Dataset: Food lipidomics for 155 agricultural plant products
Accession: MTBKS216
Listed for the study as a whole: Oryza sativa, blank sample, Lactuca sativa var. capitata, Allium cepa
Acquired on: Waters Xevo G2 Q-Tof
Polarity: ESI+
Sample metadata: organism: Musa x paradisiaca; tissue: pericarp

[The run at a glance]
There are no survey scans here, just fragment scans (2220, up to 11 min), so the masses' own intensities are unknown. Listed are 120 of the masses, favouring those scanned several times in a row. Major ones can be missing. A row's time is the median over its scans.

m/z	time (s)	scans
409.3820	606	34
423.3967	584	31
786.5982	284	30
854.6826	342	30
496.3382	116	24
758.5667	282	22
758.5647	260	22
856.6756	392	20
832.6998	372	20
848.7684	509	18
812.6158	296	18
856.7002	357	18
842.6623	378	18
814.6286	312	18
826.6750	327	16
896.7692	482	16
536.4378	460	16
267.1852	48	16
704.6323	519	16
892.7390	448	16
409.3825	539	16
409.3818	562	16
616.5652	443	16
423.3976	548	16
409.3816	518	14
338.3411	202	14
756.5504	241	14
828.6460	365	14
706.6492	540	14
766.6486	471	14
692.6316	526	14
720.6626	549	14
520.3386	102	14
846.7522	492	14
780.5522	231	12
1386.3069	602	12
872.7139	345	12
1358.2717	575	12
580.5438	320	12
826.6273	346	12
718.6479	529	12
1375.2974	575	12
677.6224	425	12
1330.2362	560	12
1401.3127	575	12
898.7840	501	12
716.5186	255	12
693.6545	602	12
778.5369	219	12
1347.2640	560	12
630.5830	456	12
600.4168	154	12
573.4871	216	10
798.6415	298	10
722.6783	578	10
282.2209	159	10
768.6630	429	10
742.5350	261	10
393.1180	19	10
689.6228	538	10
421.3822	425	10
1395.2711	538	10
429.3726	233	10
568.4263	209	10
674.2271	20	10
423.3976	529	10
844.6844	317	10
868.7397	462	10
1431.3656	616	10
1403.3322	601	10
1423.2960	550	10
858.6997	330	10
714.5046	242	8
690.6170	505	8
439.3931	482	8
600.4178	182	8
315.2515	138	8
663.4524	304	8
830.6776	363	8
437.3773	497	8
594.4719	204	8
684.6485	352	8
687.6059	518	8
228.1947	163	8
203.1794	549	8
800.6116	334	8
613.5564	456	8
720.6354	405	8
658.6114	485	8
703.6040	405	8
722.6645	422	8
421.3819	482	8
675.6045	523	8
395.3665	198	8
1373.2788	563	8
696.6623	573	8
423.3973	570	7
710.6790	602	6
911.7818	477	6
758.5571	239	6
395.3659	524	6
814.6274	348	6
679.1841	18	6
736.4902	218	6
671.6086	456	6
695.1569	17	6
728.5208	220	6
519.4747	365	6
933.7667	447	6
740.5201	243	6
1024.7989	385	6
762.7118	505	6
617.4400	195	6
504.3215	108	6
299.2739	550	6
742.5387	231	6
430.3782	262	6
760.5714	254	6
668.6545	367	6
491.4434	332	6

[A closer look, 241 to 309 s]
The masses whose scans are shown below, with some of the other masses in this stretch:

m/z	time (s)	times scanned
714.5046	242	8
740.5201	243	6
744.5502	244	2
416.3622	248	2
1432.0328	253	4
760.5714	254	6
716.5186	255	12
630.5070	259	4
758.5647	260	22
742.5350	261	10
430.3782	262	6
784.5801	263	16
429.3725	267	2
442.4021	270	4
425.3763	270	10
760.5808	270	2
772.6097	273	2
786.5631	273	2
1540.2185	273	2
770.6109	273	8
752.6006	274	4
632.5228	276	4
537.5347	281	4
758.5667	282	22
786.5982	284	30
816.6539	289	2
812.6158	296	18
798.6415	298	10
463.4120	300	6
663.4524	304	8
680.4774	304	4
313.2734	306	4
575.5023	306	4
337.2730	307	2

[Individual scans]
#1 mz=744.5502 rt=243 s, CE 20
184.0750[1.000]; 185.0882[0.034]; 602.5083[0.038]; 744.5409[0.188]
The ion is C41H79NO8P+. Class: Glycerophospholipids.
Peak formulas, by exact mass: 184.0750 = C12H10NO+

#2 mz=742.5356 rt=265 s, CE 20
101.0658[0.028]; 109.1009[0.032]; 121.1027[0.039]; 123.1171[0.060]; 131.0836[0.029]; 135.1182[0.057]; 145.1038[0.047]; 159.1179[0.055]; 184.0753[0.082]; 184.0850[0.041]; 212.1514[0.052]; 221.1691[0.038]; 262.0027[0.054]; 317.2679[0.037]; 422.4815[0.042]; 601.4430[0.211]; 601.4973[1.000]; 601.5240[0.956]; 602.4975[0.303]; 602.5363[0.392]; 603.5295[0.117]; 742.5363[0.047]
Ion formula probably C41H77NO8P+.

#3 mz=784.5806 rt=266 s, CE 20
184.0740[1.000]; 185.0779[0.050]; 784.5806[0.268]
C44H83NO8P+; most likely C44H82NO8P as [M+H]+. No structure assigned. Class: Glycerophospholipids.
Peak formulas, by exact mass: 184.0740 = C5H15NO4P+ | 784.5806 = precursor

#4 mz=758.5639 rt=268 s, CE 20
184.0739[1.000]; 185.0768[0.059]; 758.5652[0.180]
A weak lead: PC 34:2, C42H80NO8P, [M+H]+.
Peak formulas, by exact mass: 184.0739 = C5H15NO4P+ | 758.5652 = precursor

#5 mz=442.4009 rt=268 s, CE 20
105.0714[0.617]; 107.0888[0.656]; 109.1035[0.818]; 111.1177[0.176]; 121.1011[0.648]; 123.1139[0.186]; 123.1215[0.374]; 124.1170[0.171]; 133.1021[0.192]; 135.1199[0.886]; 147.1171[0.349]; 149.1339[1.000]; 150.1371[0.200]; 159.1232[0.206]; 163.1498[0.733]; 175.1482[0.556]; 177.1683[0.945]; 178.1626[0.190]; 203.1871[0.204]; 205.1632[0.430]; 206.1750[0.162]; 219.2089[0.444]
The ion is C30H52NO+. Another ion of the same compound would help confirm this. Much of the strong signal is not assigned to this ion.

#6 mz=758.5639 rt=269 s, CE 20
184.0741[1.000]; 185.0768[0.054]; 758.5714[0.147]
A weak lead: PC 34:2, C42H80NO8P, [M+H]+.
Peak formulas, by exact mass: 184.0741 = C5H15NO4P+ | 758.5714 = precursor

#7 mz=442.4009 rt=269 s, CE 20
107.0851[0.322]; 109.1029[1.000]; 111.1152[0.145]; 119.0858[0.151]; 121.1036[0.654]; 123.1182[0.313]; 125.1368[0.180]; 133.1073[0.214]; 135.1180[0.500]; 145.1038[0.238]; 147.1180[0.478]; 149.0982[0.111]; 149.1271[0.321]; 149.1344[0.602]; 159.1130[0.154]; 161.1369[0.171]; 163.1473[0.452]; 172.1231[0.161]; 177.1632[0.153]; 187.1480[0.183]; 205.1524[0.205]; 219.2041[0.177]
The ion is C30H52NO+. Another ion of the same compound would help confirm this. Much of the strong signal is not assigned to this ion.

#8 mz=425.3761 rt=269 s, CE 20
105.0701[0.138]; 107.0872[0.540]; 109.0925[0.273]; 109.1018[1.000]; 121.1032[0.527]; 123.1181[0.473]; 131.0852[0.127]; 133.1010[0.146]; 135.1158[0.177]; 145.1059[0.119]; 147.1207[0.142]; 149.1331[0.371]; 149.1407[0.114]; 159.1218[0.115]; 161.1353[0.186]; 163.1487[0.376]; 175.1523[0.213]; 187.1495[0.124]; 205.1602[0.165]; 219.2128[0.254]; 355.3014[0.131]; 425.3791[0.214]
The ion is C30H49O+.

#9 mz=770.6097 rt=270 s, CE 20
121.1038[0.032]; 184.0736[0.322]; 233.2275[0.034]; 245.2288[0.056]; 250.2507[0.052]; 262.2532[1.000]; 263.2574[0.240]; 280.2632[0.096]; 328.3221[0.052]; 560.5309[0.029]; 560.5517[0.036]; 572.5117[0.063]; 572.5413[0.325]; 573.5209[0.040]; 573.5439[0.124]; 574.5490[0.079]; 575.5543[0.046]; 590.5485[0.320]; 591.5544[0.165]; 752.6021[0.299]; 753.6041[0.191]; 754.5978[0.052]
Mass differences fit H2O to 752.6021, C6H12O6 to 590.5485. No confident formula. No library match.

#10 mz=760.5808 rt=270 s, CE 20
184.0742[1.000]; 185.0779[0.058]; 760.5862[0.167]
C42H83NO8P+; most likely C42H82NO8P as [M+H]+. No structure assigned. Class: Glycerophospholipids.
Peak formulas, by exact mass: 184.0742 = C5H15NO4P+ | 760.5862 = precursor

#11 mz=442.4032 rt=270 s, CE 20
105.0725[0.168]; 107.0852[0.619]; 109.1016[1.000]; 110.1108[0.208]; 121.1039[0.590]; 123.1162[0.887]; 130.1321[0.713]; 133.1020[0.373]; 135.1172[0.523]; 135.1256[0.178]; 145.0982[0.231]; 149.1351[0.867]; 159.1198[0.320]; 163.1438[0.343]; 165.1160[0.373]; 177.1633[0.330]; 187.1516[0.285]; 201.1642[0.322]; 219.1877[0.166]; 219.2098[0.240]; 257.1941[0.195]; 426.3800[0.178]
Ion formula probably C30H52NO+. Much of the strong signal is not assigned to this ion.

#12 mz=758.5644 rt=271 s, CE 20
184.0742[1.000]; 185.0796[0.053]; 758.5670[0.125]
A weak lead: PC 34:2, C42H80NO8P, [M+H]+.
Peak formulas, by exact mass: 184.0742 = C5H15NO4P+ | 758.5670 = precursor

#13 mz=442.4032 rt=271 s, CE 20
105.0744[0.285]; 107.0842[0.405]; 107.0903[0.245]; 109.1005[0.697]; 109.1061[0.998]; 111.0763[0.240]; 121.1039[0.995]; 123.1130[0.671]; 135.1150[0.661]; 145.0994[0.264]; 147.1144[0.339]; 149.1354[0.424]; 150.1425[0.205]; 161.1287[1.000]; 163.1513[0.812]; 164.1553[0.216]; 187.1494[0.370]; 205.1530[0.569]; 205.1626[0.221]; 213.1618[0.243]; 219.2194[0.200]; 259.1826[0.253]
Ion formula probably C30H52NO+. Much of the strong signal is not assigned to this ion.

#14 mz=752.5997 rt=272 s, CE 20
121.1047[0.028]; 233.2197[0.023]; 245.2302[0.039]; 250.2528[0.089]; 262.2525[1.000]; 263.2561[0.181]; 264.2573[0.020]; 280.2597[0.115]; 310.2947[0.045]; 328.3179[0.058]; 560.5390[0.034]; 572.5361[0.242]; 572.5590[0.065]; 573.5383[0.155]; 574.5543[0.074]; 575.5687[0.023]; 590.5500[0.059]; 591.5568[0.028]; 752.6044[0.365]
The ion is C44H82NO8+. Class: Sphingolipids.
Peak formulas, by exact mass: 250.2528 = C17H32N+ | 262.2525 = C18H32N+ | 572.5590 = C35H74NO4+ | 573.5383 = C42H69+ | 574.5543 = C38H72NO2+ | 590.5500 = C38H72NO3+ | 752.6044 = precursor

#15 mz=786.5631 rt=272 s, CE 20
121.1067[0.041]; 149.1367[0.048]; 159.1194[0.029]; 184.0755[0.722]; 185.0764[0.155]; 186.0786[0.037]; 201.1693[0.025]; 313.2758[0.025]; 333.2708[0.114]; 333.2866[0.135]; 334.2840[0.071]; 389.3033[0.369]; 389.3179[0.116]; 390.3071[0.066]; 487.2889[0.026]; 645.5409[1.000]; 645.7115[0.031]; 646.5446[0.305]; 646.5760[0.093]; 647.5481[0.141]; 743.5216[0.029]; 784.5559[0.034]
Ion formula probably C43H81NO9P+.
Peak formulas, by exact mass: 184.0755 = C12H10NO+ | 389.3033 = C25H41O3+ | 646.5760 = C41H76NO4+

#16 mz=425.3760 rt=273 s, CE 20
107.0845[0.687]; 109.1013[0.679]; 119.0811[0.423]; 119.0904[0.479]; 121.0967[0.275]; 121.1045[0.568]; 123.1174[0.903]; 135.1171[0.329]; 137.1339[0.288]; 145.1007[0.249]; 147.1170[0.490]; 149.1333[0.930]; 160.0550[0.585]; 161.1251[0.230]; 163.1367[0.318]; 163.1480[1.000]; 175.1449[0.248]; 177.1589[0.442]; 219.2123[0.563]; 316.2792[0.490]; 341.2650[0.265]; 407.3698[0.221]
The ion is C30H49O+.

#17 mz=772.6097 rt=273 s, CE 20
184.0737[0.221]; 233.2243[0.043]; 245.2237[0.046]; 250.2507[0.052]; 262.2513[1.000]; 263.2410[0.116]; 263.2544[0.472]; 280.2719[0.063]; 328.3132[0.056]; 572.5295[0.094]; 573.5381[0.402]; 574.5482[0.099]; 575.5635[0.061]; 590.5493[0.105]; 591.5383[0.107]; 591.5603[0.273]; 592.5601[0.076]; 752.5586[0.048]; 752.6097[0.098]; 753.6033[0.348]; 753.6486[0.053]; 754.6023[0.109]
A weak lead: HexCer 38:2;O3, C44H83NO9, [M+H]+. What was isolated is the M+2 isotope of that ion.

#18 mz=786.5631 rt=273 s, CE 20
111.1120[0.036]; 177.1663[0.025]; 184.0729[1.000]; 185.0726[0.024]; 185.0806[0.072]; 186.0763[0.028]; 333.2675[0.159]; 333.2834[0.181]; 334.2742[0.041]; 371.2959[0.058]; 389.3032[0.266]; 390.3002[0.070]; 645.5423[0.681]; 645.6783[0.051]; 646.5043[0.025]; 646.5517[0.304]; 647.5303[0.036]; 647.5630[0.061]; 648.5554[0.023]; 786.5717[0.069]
Ion formula probably C43H81NO9P+.
Peak formulas, by exact mass: 184.0729 = C5H15NO4P+ | 185.0806 = C9H13O4+ | 333.2675 = C21H35NO2+• | 334.2742 = C21H36NO2+ | 371.2959 = C25H39O2+ | 389.3032 = C25H41O3+ | 390.3002 = C24H40NO3+ | 645.5423 = C41H73O5+ | 646.5517 = C37H77NO5P+ | 647.5630 = C41H75O5+ | 786.5717 = precursor

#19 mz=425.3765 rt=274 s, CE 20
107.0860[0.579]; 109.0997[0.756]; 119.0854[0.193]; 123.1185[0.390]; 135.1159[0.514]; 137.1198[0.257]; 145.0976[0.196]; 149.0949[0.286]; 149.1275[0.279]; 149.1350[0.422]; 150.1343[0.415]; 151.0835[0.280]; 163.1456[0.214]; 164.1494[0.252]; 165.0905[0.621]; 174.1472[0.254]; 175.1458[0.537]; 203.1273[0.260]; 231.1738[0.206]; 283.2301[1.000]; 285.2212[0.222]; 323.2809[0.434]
Ion formula probably C30H49O+. Much of the strong signal is not assigned to this ion.

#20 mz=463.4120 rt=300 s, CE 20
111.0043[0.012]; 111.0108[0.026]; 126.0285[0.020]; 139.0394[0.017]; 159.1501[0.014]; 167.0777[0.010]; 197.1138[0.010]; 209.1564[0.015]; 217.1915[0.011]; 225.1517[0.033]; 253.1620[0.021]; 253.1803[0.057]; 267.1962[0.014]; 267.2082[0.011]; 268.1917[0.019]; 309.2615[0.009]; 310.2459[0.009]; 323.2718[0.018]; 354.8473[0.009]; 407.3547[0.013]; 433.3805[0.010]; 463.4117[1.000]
Low-mass fragments fit 159.1501 C8H19N2O+. No confident formula. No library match.

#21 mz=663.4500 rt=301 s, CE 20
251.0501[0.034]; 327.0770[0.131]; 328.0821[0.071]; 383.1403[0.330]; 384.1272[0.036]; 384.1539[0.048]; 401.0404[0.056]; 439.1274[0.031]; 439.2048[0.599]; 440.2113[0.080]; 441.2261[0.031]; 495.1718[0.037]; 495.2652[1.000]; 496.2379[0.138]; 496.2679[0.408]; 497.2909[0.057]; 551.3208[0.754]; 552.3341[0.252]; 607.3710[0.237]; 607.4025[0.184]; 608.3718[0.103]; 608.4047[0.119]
Likely Tris(2,4-di-tert-butylphenyl)phosphate, CC(C)(C)c1ccc(OP(=O)(Oc2ccc(C(C)(C)C)cc2C(C)(C)C)Oc2ccc(C(C)(C)C)cc2C(C)(C)C)c(C(C)(C)C)c1 (C42H63O4P, [M+H]+). Class: Organic phosphoric acids and derivatives.
Ranked candidates for C42H63O4P [M+H]+: Tris(2,4-di-tert-butylphenyl)phosphate, CC(C)(C)c1ccc(OP(=O)(Oc2ccc(C(C)(C)C)cc2C(C)(C)C)Oc2ccc(C(C)(C)C)cc2C(C)(C)C)c(C(C)(C)C)c1: 0.79 | none of these: 0.21
Peak formulas, by exact mass: 327.0770 = C18H16O4P+ | 383.1403 = C22H24O4P+ | 439.2048 = C26H32O4P+ | 495.2652 = C30H40O4P+ | 552.3341 = C34H49O4P+•

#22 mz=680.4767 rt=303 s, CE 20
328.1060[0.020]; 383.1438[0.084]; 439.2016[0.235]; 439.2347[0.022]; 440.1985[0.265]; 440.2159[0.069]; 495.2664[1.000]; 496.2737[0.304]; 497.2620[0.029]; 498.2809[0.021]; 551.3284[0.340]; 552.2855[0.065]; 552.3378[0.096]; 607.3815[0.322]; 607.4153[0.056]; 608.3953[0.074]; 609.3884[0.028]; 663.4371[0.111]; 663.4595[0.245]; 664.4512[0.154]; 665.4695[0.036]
Elutes with scan 21, and together they fit one molecule, C42H63O4P, as [M+H]+ there and [M+NH4]+ here. The ion is then C42H67NO4P+.
Peak formulas, by exact mass: 439.2016 = C26H32O4P+ | 440.1985 = C25H31NO4P+ | 495.2664 = C30H40O4P+ | 496.2737 = C30H41O4P+• | 551.3284 = C34H48O4P+ | 664.4512 = C41H63NO4P+ loss of CH4

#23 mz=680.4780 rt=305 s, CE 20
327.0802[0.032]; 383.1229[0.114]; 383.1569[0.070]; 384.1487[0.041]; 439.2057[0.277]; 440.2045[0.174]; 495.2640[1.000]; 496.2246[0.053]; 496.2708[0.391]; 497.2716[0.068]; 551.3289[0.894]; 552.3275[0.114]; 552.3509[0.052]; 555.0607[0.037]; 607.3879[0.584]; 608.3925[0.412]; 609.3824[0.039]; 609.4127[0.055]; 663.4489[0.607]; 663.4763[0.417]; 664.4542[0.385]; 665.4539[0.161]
Elutes with scan 21, and the two masses fit one molecule, C42H63O4P, as [M+H]+ there and [M+NH4]+ here. The ion is then C42H67NO4P+.
Peak formulas, by exact mass: 439.2057 = C26H32O4P+ | 495.2640 = C30H40O4P+ | 496.2708 = C30H41O4P+• | 551.3289 = C34H48O4P+ | 552.3275 = C33H47NO4P+ | 607.3879 = C38H56O4P+ loss of C4H11N | 663.4489 = C42H64O4P+ loss of NH3 | 663.4763 = C42H66NO3P+•

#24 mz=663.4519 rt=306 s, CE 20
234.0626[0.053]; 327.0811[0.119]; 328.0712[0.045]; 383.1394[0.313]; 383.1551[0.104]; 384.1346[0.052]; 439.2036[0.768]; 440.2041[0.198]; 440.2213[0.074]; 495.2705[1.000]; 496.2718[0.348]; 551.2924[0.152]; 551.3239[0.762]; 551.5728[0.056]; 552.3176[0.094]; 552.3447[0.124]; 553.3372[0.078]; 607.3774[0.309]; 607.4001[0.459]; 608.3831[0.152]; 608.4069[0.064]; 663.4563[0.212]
The ion is C42H64O4P+. This scan alone may not settle the call.

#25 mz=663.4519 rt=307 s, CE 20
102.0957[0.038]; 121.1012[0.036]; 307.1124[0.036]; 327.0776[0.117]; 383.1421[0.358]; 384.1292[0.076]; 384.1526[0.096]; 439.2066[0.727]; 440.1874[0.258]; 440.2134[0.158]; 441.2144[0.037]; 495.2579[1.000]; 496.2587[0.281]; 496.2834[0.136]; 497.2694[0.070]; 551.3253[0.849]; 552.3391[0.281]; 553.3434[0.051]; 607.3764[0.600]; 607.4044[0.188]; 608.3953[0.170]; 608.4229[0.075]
The ion is C42H64O4P+.

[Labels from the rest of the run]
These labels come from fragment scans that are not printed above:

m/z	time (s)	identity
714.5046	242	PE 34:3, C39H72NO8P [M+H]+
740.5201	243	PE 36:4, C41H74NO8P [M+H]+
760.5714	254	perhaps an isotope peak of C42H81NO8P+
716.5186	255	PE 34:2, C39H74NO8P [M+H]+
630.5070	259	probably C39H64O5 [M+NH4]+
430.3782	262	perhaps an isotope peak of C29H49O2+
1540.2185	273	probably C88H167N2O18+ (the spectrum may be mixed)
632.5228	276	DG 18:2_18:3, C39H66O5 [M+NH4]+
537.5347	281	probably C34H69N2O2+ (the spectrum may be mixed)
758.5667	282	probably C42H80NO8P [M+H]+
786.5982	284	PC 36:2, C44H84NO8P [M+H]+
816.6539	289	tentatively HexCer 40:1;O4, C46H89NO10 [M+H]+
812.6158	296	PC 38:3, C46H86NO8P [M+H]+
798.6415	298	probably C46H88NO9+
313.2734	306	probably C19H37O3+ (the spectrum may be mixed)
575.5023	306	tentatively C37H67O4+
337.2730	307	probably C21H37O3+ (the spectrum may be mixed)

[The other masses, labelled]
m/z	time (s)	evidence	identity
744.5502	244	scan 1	C41H79NO8P+
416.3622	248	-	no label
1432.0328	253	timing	probably [2M+H]+ of the molecule that gives 716.5186 (PE 34:2)
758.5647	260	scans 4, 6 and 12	tentatively PC 34:2, C42H80NO8P [M+H]+
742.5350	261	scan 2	tentatively C41H77NO8P+
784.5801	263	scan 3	probably C44H82NO8P [M+H]+
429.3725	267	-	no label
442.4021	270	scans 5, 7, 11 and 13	probably C30H52NO+ (the spectrum may be mixed)
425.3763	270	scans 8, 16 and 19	probably C30H49O+
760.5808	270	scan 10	probably C42H82NO8P [M+H]+
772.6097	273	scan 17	perhaps an isotope peak of C44H84NO9+
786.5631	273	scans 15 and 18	tentatively C43H81NO9P+
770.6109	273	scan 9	no label
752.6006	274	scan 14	C44H82NO8+
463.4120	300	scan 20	no label
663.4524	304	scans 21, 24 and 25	likely Tris(2,4-di-tert-butylphenyl)phosphate, C42H63O4P [M+H]+, usually a lab contaminant
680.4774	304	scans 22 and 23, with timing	probably [M+NH4]+ of the molecule that gives 663.4524 (likely Tris(2,4-di-tert-butylphenyl)phosphate), usually a lab contaminant

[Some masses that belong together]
- At 255 s, 2 masses probably come from one molecule, PE 34:2 (C39H74NO8P): 716.5186 [M+H]+ and 1432.0328 [2M+H]+.
- At 304 s, 2 masses probably come from one molecule, likely Tris(2,4-di-tert-butylphenyl)phosphate (C42H63O4P), usually a lab contaminant: 663.4524 [M+H]+ and 680.4774 [M+NH4]+.